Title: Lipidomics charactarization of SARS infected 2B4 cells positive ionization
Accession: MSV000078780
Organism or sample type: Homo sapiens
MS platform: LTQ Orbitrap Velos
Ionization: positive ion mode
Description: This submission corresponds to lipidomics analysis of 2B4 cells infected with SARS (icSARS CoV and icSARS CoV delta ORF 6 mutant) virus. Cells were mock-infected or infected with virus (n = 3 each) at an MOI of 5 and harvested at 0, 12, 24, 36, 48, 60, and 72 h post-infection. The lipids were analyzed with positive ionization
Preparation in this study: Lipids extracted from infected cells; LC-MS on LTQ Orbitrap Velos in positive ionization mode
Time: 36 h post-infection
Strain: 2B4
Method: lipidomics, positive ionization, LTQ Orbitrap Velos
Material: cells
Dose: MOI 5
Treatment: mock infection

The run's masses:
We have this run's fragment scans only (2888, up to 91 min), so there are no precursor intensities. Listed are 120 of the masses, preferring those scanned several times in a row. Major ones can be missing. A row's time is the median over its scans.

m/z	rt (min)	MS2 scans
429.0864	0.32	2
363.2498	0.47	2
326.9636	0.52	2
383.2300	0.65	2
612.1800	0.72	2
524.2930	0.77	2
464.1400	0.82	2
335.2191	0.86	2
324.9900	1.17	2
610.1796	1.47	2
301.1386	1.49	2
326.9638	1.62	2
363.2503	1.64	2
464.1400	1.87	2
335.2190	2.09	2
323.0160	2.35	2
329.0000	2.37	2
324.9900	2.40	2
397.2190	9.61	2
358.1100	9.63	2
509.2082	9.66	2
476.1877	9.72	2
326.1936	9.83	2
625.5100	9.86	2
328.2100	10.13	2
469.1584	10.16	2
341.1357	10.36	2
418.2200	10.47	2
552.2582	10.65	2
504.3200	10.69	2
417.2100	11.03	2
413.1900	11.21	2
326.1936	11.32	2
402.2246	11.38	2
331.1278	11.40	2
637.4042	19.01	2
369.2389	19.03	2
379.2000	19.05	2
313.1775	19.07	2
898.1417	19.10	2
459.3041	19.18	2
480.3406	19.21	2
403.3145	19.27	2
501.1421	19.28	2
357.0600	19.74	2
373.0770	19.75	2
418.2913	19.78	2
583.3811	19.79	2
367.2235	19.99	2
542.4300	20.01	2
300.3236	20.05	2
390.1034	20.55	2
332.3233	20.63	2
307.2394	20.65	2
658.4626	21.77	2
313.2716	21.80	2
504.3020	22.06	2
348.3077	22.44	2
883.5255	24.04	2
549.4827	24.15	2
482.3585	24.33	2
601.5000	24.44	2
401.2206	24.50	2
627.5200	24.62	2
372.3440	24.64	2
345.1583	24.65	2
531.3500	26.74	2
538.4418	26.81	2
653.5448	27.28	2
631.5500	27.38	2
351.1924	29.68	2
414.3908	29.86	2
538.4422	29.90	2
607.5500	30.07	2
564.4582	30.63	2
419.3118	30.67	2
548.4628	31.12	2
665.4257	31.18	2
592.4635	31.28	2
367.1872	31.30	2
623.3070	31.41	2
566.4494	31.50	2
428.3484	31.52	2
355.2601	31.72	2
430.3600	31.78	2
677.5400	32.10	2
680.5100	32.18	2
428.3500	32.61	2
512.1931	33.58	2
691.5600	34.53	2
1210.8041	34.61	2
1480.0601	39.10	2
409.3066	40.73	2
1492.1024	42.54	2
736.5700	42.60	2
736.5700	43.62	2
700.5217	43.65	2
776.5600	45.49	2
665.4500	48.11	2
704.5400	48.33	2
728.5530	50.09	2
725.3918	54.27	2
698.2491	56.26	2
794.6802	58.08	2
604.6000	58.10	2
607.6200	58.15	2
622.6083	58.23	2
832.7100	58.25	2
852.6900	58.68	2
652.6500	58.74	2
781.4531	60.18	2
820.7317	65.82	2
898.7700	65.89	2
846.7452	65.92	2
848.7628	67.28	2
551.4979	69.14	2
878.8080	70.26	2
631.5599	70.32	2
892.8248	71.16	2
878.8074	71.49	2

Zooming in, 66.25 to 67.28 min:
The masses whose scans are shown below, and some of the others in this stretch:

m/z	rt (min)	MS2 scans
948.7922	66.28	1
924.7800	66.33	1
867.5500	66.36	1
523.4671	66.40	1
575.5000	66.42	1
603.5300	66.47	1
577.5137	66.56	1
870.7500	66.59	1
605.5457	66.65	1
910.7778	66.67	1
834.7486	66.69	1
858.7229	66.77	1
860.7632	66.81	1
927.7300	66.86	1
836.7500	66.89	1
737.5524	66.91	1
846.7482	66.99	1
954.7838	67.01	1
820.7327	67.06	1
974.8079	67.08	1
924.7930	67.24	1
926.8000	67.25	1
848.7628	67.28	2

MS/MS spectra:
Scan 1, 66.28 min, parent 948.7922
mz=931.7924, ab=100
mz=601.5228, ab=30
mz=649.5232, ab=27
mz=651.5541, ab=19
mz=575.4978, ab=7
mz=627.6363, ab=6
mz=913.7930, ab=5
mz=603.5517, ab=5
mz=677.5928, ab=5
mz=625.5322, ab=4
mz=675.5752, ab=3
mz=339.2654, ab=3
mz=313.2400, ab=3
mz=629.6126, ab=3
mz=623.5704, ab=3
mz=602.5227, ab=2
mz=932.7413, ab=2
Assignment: Ion formula probably C61H106NO6+. A better scan would help confirm this. (p = 0.78).
Fragment ions:
- m/z 931.7924 C61H105NO5+•
- m/z 651.5541 C43H73NO3+•
- m/z 649.5232 C39H71NO6+•
- m/z 603.5517 C36H75O6+
- m/z 575.4978 C37H67O4+

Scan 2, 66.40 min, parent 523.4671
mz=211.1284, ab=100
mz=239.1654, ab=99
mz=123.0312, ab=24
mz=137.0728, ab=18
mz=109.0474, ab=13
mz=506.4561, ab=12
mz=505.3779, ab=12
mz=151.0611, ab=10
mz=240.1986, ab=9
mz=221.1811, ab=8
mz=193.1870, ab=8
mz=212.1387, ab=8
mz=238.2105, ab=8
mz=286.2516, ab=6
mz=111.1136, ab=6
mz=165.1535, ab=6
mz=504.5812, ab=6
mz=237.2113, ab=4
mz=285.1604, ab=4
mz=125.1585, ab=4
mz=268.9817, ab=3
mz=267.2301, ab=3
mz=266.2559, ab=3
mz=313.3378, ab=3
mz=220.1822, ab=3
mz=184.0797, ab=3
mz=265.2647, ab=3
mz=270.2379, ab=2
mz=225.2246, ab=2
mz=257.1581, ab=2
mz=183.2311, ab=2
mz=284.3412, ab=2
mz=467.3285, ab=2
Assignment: Composition C33H63O4+; not identified further. A better scan would help confirm this.

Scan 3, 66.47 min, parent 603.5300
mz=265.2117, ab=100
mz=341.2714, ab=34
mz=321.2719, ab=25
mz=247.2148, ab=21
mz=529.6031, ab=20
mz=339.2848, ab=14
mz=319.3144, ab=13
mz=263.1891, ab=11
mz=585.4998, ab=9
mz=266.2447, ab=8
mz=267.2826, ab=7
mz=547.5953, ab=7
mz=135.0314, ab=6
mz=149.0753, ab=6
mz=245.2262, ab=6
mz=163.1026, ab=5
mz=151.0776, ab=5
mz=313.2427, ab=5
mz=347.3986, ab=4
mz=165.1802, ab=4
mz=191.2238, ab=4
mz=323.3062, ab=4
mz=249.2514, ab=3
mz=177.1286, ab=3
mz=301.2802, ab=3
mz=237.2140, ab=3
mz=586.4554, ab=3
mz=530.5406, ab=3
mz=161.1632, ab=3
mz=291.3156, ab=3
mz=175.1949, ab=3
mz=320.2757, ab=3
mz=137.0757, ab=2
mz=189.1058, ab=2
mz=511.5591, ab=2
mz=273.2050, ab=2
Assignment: Ion formula probably C39H71O4+.

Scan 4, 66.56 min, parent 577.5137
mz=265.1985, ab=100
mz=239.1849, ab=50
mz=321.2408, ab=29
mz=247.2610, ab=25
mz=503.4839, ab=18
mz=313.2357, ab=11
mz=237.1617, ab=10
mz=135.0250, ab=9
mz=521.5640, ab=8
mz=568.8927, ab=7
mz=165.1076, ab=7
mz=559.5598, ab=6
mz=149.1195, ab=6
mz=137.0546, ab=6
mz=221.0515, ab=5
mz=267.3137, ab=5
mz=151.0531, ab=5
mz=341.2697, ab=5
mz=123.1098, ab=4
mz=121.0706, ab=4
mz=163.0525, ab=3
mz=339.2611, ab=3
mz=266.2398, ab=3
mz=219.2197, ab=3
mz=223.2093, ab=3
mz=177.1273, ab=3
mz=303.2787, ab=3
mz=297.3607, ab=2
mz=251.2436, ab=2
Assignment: Composition C37H69O4+; not identified further. A better scan would help confirm this.

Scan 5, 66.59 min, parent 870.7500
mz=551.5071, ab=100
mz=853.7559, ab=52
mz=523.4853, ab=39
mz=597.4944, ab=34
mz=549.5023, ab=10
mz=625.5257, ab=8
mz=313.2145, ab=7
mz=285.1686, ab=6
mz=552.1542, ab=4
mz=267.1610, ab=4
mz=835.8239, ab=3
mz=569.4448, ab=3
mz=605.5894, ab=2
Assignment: Ion formula probably C55H100NO6+. A better scan would help confirm this.

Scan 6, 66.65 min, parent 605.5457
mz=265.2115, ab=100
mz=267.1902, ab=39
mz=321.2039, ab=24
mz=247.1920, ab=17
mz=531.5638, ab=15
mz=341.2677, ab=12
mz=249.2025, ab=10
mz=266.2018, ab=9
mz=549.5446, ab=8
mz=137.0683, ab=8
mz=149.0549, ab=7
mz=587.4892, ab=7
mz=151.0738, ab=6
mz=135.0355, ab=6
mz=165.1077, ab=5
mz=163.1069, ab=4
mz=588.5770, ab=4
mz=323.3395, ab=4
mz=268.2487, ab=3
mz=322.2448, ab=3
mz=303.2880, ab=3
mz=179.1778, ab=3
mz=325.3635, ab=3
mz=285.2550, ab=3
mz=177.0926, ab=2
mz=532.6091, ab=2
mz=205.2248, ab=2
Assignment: Composition C39H73O4+; not identified further. A better scan would help confirm this.

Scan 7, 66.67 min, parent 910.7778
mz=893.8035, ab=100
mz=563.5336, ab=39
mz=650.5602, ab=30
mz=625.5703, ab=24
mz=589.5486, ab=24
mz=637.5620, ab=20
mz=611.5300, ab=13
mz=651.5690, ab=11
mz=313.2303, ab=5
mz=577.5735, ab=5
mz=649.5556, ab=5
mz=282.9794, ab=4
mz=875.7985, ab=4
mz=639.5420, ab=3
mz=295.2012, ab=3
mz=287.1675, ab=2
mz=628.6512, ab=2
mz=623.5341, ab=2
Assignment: Ion formula probably C58H104NO6+.

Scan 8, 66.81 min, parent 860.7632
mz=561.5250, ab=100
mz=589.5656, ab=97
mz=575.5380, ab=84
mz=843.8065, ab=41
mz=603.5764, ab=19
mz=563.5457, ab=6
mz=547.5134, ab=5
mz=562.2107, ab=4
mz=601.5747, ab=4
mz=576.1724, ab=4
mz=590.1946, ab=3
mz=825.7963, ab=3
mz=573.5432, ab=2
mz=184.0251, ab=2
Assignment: Composition C54H102NO6+; not identified further. A better scan would help confirm this.

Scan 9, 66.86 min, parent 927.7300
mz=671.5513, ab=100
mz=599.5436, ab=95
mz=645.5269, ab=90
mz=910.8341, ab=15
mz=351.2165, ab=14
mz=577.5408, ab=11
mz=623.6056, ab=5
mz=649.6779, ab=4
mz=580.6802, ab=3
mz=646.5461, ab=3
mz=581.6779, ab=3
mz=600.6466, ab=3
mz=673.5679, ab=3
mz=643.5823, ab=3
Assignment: Composition C59H100NaO6+; not identified further. A better scan would help confirm this.

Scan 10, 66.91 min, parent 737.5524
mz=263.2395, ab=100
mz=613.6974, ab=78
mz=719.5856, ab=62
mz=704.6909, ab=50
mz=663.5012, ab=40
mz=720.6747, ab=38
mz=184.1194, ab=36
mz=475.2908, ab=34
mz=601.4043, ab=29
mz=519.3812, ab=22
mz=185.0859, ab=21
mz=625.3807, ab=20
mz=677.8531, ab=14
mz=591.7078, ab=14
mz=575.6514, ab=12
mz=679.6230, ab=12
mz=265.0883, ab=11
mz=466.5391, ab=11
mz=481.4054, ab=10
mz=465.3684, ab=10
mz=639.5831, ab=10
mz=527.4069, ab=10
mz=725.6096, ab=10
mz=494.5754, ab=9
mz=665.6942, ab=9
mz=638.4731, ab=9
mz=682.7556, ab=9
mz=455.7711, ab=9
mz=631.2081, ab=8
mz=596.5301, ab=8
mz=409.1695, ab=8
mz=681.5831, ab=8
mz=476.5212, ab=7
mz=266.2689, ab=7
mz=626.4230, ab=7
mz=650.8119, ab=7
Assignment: Ion formula probably C42H78N2O6P+. A better scan would help confirm this.

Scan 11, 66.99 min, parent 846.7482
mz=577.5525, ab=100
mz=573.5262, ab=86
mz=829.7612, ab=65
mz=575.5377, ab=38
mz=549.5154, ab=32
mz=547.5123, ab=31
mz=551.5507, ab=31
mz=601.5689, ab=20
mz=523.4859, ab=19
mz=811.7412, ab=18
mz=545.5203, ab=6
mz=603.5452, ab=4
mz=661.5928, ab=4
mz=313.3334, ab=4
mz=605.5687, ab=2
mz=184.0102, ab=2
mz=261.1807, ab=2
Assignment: Ion formula probably C53H100NO6+.

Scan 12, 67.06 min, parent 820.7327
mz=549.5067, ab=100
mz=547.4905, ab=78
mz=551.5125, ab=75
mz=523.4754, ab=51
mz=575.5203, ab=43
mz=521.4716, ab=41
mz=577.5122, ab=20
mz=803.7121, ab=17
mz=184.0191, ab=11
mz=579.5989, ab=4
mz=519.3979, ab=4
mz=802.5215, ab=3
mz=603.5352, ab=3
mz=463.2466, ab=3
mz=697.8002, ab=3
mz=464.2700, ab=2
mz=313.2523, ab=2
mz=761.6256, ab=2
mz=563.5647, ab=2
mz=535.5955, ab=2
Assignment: Ion formula probably C51H98NO6+. A better scan would help confirm this. (p = 0.81).
Fragment ions:
- m/z 575.5203 C34H71O6+
- m/z 547.4905 C32H67O6+

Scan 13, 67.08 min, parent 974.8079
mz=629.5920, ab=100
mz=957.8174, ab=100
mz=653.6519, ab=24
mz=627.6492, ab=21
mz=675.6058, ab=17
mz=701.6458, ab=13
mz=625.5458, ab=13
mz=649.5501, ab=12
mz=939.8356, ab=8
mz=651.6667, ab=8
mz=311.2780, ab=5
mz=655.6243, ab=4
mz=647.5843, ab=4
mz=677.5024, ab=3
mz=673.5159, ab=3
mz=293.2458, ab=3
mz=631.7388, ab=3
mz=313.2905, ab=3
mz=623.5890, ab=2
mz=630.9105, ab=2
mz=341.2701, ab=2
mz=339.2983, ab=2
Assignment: Composition C63H108NO6+; not identified further.

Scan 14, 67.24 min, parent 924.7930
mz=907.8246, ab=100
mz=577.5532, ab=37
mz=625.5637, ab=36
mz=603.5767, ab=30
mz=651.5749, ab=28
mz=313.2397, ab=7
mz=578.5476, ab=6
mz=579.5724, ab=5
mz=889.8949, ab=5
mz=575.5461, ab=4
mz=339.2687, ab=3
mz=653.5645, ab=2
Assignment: Ion formula probably C59H106NO6+. A better scan would help confirm this.

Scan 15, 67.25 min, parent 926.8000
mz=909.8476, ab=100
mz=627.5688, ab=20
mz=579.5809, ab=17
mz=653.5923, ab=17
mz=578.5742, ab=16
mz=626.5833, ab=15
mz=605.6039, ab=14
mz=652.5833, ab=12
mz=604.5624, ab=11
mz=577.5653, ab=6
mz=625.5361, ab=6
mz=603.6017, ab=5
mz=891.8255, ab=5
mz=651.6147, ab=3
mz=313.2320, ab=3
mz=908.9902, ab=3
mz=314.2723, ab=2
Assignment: Ion formula probably C59H106NO6+. The selected precursor is its M+2 isotope peak. (p = 0.70)

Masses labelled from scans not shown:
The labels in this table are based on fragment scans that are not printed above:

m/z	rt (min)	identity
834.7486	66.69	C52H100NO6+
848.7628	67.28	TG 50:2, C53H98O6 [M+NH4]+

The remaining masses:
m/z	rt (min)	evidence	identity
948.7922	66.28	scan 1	tentatively C61H106NO6+
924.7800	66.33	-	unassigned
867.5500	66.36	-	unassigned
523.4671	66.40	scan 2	probably C33H63O4+
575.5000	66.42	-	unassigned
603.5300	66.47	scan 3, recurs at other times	tentatively C39H71O4+ (perhaps background, or a peak's tail)
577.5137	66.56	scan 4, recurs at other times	probably C37H69O4+ (perhaps background, or a peak's tail)
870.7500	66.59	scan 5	tentatively C55H100NO6+
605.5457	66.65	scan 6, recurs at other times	probably C39H73O4+ (perhaps background, or a peak's tail)
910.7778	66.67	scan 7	tentatively C58H104NO6+
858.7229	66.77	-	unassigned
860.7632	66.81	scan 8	probably C54H102NO6+
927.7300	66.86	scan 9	probably C59H100NaO6+
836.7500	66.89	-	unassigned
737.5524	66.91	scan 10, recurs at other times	tentatively C42H78N2O6P+ (perhaps background, or a peak's tail)
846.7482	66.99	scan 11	tentatively C53H100NO6+
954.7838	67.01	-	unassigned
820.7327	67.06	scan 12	tentatively C51H98NO6+
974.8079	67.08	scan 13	probably C63H108NO6+
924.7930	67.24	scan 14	tentatively C59H106NO6+
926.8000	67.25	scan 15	perhaps an isotope peak of C59H106NO6+